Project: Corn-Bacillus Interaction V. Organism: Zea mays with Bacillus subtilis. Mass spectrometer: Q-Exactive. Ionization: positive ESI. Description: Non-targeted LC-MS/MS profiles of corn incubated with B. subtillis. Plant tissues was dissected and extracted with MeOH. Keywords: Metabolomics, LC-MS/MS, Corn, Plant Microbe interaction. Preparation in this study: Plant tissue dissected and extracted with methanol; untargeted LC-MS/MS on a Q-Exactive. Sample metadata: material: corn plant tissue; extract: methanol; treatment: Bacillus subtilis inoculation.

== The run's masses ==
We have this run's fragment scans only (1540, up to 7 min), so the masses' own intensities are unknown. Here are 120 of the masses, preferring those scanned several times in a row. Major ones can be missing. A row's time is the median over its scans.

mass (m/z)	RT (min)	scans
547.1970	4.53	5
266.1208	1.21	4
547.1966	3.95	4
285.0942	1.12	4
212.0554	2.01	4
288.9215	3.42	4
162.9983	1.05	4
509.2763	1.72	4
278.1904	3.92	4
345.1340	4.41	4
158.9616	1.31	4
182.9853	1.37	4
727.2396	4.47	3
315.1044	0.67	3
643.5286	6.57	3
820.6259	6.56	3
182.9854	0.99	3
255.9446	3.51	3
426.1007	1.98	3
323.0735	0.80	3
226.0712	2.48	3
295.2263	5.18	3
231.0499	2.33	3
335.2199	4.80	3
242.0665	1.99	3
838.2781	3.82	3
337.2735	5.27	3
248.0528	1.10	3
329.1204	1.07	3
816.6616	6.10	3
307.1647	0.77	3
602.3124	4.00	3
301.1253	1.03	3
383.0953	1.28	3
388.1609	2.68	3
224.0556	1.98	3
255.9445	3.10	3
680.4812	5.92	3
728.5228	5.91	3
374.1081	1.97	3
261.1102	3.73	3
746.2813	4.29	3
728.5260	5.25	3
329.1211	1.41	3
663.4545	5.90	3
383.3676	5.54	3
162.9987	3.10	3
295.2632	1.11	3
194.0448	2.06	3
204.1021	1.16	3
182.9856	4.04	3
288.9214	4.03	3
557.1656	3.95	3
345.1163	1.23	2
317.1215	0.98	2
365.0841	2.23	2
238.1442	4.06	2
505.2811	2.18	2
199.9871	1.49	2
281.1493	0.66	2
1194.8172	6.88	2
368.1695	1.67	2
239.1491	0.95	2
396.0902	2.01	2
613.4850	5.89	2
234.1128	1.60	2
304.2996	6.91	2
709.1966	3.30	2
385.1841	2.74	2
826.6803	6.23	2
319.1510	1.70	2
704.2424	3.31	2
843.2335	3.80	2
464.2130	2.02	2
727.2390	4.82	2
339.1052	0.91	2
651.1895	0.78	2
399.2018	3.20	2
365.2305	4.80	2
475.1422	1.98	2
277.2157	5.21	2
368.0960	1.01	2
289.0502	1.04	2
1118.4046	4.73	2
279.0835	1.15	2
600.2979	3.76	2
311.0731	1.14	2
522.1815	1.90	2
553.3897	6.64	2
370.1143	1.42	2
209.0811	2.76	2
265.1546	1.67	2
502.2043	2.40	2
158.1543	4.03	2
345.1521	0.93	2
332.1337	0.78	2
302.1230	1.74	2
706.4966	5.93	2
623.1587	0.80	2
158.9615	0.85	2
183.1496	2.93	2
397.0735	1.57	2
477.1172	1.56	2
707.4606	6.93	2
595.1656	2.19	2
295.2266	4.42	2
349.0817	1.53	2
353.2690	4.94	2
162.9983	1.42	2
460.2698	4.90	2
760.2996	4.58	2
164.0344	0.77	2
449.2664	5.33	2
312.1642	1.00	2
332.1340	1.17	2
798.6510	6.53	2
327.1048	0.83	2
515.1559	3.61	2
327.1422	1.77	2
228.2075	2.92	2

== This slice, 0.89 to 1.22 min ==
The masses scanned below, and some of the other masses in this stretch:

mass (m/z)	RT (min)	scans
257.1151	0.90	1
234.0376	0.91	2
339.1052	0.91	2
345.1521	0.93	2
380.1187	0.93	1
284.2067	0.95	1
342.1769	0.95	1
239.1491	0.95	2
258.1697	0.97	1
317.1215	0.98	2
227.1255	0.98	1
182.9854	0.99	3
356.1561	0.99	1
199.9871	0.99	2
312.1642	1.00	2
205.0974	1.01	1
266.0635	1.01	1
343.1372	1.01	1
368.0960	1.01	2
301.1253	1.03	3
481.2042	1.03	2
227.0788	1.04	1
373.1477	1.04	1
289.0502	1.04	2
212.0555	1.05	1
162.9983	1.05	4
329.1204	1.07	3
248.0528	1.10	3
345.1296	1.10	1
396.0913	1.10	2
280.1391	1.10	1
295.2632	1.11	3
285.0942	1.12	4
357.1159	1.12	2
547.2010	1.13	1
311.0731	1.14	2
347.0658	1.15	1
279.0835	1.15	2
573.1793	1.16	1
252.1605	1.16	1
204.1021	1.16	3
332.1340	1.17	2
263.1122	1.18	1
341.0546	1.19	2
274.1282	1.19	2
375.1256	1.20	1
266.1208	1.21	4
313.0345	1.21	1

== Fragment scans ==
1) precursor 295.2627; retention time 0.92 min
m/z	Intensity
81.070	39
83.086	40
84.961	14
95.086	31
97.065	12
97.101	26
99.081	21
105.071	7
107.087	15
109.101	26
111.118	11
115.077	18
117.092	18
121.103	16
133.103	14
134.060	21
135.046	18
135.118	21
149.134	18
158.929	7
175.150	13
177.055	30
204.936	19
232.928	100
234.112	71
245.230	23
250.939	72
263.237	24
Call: The ion is C19H35O2+. This scan alone may not settle the call. Some main peaks are unassigned, so the spectrum may be mixed.

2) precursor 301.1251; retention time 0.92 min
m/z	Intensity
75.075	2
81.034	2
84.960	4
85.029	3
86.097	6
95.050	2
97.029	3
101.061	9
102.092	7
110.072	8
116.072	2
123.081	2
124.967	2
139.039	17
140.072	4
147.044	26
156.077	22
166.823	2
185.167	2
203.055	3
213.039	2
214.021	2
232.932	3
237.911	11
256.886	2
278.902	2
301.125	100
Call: By mass alone: 156.077 C6H10N3O2+, 86.097 C5H12N+, 85.029 C4H5O2+. Possible markers: 86.097 (leucine or isoleucine immonium). Formula: undetermined. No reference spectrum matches.

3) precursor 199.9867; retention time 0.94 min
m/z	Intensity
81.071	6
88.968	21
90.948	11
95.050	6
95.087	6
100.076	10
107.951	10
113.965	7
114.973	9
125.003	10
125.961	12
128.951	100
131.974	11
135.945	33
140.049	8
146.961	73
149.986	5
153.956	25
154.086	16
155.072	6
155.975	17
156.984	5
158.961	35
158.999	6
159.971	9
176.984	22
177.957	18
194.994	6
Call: Likely inorganic or metal-containing ion.

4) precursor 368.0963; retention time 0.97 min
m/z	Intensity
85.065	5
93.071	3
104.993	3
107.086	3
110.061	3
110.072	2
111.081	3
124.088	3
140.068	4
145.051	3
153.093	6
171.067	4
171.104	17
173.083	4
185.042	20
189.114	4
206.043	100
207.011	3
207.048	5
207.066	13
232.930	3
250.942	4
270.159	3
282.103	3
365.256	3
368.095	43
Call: Mass differences fit C6H10O5 to 206.043. By mass alone: 85.065 C5H9O+. Formula: undetermined. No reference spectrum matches.

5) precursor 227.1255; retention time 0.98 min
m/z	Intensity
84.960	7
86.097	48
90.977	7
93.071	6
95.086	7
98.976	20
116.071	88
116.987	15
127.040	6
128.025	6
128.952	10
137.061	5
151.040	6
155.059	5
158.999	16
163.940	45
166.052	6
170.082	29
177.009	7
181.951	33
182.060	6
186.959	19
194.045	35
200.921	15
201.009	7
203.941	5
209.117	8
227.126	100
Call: By mass alone: 170.082 C8H12NO3+, 86.097 C5H12N+. Possible markers: 86.097 (leucine or isoleucine immonium). Formula: undetermined. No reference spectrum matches.

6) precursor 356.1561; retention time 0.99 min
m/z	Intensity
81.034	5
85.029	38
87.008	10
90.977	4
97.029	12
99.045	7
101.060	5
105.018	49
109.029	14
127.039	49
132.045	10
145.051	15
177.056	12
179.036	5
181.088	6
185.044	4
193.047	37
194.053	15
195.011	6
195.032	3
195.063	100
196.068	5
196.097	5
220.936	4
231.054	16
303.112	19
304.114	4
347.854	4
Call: The ion is C13H26NO10+. This scan alone may not settle the call.

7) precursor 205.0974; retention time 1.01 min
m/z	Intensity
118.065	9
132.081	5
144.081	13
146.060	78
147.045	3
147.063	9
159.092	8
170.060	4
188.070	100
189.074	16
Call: C11H12N2O2, seen as [M+H]+. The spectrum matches Tryptophan, NC(Cc1c[nH]c2ccccc12)C(=O)O (MSI level 2). Ambiguous: O=C(O)CNCc1c[nH]c2ccccc12 fits too.
Fragment ions: 118.065 C8H8N+; 132.081 C9H10N+; 144.081 C10H10N+; 146.060 C9H8NO+; 159.092 C10H11N2+; 170.060 C11H8NO+; 188.070 C11H10NO2+

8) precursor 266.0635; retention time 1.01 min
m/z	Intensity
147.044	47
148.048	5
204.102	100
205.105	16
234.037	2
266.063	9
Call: Best ion formula, uncertain: C10H13NNaO6+. This ion alone may not settle the call. Some main peaks are unassigned, so the spectrum may be mixed.

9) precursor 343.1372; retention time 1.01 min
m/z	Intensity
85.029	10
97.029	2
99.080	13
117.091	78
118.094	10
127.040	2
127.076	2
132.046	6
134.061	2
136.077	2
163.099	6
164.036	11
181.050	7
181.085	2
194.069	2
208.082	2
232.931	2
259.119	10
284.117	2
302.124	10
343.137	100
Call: Best ion formula, uncertain: C14H24NaO8+. This spectrum alone may not be enough to confirm it.
Fragment ions: 85.029 C4H5O2+; 99.080 C6H11O+; 117.091 C6H13O2+; 181.050 C9H9O4+; 259.119 C12H19O6+; 343.137 C14H24NaO8+ precursor

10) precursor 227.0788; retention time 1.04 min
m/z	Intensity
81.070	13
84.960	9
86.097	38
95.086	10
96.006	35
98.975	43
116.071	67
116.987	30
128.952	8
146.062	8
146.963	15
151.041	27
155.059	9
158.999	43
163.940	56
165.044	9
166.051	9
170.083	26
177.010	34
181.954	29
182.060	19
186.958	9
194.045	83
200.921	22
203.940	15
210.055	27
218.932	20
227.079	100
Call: Appears at about the same time as scan 7, and together they fit one molecule, C11H12N2O2, as [M+H]+ there and [M+Na]+ here. The ion is then C11H12N2NaO2+.

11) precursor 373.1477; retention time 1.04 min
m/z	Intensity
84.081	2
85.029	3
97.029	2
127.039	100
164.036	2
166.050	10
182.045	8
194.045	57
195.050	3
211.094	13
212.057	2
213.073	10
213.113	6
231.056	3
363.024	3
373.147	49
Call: Mass differences fit C6H10O5 to 211.094. By mass alone: 127.039 C6H7O3+. Formula: undetermined. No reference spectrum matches.

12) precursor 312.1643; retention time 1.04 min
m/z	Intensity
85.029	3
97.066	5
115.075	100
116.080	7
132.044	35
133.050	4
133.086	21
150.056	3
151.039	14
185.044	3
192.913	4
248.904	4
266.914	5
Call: By mass alone: 133.086 C6H13O3+, 115.075 C6H11O2+. Possible markers: 133.086 (polyethylene glycol unit). Formula: undetermined. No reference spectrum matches.

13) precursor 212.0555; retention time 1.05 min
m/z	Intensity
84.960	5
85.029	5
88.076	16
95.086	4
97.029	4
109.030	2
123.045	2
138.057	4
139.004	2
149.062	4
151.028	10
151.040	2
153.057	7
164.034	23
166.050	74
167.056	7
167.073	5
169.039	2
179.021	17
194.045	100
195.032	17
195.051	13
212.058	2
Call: Likely formula C9H9NO5 ([M+H]+, ion C9H10NO5+). This scan alone may not settle the call.
Fragment ions: 85.029 C4H5O2+; 97.029 C5H5O2+; 164.034 C8H6NO3+; 166.050 C8H8NO3+; 179.021 C8H5NO4+•; 194.045 C9H8NO4+; 212.058 C9H10NO5+ precursor
Possible structures for C9H9NO5 [M+H]+ (probability): 0.28 DIMBOA, COc1ccc2c(c1)OC(O)C(=O)N2O; 0.72 other

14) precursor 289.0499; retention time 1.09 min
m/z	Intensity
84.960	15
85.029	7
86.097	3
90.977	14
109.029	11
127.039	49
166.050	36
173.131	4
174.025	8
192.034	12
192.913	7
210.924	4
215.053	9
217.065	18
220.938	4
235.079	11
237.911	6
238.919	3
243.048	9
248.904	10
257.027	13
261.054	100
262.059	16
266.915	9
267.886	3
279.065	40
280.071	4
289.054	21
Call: Reads as iron adduct ion (FeC12H18O3Na+). This scan alone may not settle the call.

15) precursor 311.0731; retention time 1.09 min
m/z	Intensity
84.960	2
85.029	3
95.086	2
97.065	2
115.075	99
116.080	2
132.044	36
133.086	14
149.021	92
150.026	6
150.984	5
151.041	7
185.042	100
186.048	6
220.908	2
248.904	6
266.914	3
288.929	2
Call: Likely formula C12H16O8 ([M+Na]+, ion C12H16NaO8+).
Fragment ions: 115.075 C6H11O2+; 133.086 C6H13O3+; 149.021 C6H6NaO3+; 185.042 C6H10NaO5+

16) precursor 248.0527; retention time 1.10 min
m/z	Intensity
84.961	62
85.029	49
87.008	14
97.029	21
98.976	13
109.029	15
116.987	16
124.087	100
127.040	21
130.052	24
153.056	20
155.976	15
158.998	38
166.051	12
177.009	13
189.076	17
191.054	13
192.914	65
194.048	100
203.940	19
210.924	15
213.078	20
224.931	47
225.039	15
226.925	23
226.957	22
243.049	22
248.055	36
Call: Reads as iron adduct ion (FeC9H20O2S+). This scan alone may not settle the call.

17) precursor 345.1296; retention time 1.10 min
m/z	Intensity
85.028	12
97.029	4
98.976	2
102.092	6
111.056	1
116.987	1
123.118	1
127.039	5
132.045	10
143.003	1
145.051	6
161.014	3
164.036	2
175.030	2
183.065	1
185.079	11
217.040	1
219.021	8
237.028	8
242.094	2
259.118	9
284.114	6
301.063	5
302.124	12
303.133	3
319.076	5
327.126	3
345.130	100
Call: Best ion formula, uncertain: C14H21N2O8+. This ion alone may not settle the call.
Fragment ions: 85.028 C4H5O2+; 102.092 C5H12NO+; 111.056 C5H7N2O+; 127.039 C6H7O3+; 132.045 C8H6NO+; 145.051 C9H7NO+•; 183.065 C9H11O4+; 259.118 C12H19O6+; 284.114 C13H18NO6+; 302.124 C13H20NO7+; 303.133 C13H21NO7+•; 345.130 C14H21N2O8+ precursor

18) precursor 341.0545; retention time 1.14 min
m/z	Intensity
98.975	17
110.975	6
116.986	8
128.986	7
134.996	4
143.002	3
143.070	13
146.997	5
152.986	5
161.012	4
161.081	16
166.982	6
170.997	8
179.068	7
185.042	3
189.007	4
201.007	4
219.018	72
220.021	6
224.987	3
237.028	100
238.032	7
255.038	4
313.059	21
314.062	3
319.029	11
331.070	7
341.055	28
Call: Mass differences fit CO to 313.059. By mass alone: 143.070 C7H11O3+. Ranked ion formulas (unconfirmed): C11H19O8P2+, score 0.28. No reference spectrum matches.

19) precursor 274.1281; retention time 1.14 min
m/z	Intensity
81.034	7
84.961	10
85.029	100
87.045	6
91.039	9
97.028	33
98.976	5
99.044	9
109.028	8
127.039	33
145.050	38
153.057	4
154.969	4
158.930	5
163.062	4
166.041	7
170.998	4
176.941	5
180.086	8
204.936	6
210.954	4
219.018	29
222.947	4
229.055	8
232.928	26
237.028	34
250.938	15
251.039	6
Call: [M+NH4]+ of C12H16O6; a weak lead is phenylglucoside, OCC1OC(Oc2ccccc2)C(O)C(O)C1O or something close to it.
Fragment ions: 81.034 C5H5O+; 85.029 C4H5O2+; 87.045 C4H7O2+; 91.039 C3H7O3+; 97.028 C5H5O2+; 99.044 C5H7O2+; 109.028 C6H5O2+; 127.039 C6H7O3+; 145.050 C6H9O4+; 180.086 C6H14NO5+

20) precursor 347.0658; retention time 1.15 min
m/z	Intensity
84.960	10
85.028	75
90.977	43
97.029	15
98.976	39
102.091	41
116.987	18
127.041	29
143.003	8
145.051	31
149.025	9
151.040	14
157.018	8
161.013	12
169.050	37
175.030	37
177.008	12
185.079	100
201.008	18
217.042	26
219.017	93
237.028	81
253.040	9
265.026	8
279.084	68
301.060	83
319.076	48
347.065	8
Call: Likely metal adduct ion.

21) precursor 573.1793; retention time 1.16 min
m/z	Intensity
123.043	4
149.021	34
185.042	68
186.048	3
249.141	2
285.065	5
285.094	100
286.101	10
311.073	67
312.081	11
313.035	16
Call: Likely formula C23H34O15 ([M+Na]+, ion C23H34NaO15+).
Fragment ions: 149.021 C6H6NaO3+; 185.042 C6H10NaO5+; 285.094 C11H18NaO7+; 311.073 C12H16NaO8+; 312.081 C12H17NaO8+•; 313.035 C16H9O7+

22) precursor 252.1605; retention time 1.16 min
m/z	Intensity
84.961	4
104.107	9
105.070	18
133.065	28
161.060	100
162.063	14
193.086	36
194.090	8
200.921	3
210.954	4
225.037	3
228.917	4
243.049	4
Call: Best ion formula, uncertain: C14H22NO3+. Some main peaks are unassigned, so the spectrum may be mixed.

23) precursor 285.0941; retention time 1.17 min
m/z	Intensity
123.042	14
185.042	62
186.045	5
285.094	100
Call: Best ion formula, uncertain: C11H18NaO7+.
Fragment ions: 123.042 C5H8NaO2+; 185.042 C6H10NaO5+; 285.094 C11H18NaO7+ precursor
Possible structures for C11H18O7 [M+Na]+ (probability): 0.12 CC(C)=CC(=O)OC1OC(CO)C(O)C(O)C1O; 0.05 CC=C(C)C(=O)OC1OC(CO)C(O)C(O)C1O (in silico); 0.83 other

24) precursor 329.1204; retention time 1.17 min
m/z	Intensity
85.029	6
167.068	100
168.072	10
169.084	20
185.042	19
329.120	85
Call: Likely formula C13H22O8 ([M+Na]+, ion C13H22NaO8+).
Fragment ions: 85.029 C4H5O2+; 167.068 C7H12NaO3+; 169.084 C7H14NaO3+; 185.042 C6H10NaO5+; 329.120 C13H22NaO8+ precursor

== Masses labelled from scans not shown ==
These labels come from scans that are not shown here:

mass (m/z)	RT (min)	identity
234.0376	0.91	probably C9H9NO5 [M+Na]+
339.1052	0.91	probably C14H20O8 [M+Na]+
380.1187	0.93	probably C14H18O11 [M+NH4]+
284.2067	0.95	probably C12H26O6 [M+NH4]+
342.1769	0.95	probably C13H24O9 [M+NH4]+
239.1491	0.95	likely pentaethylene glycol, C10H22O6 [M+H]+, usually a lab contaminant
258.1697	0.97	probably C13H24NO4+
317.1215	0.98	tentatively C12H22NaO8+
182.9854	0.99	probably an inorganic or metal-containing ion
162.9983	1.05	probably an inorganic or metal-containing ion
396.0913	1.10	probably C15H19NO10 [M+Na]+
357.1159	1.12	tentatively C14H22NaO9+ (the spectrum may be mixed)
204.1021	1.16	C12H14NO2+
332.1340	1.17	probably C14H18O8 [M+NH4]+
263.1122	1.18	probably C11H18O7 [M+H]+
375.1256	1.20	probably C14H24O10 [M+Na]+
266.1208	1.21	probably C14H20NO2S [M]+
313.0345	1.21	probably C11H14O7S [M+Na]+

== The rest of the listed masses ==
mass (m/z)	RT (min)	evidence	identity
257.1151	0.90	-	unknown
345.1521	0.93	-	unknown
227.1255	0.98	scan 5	unknown
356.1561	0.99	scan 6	probably C13H26NO10+
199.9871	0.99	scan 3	probably an inorganic or metal-containing ion
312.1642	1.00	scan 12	unknown
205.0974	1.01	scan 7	putatively Tryptophan or an isomer, C11H12N2O2 [M+H]+
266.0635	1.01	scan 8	tentatively C10H13NNaO6+ (the spectrum may be mixed)
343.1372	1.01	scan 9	tentatively C14H24NaO8+
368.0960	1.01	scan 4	unknown
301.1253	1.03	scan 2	unknown
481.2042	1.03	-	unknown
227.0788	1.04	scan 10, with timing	probably [M+Na]+ of the molecule that gives 205.0974 (putatively Tryptophan or an isomer)
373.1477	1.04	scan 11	unknown
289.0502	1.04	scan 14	probably an iron adduct ion
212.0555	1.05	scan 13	probably C9H9NO5 [M+H]+
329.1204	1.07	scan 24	probably C13H22O8 [M+Na]+
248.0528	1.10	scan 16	probably an iron adduct ion
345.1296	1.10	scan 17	tentatively C14H21N2O8+
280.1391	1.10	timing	probably [M+NH4]+ of the molecule that gives 263.1122 (C11H18O7)
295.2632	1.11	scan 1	probably C19H35O2+ (the spectrum may be mixed)
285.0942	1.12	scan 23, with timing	probably [M+Na]+ of the molecule that gives 263.1122 (C11H18O7)
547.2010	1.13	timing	probably [2M+Na]+ of the molecule that gives 263.1122 (C11H18O7)
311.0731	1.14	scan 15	probably C12H16O8 [M+Na]+
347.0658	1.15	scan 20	probably a metal adduct ion
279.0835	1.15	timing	probably [M+Na]+ of the molecule that gives 274.1282 (tentatively phenylglucoside or an isomer)
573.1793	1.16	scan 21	probably C23H34O15 [M+Na]+
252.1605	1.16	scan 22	tentatively C14H22NO3+ (the spectrum may be mixed)
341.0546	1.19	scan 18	unknown
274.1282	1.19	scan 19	tentatively phenylglucoside or an isomer, C12H16O6 [M+NH4]+

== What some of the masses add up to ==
- At 1.01 min, 2 masses probably come from one molecule, putatively Tryptophan or an isomer (C11H12N2O2): 205.0974 [M+H]+ and 227.0788 [M+Na]+.
- At 1.18 min, 4 masses probably come from one molecule, C11H18O7: 263.1122 [M+H]+, 285.0942 [M+Na]+, 280.1391 [M+NH4]+ and 547.2010 [2M+Na]+.
- At 1.19 min, 2 masses probably come from one molecule, tentatively phenylglucoside or an isomer (C12H16O6): 274.1282 [M+NH4]+ and 279.0835 [M+Na]+.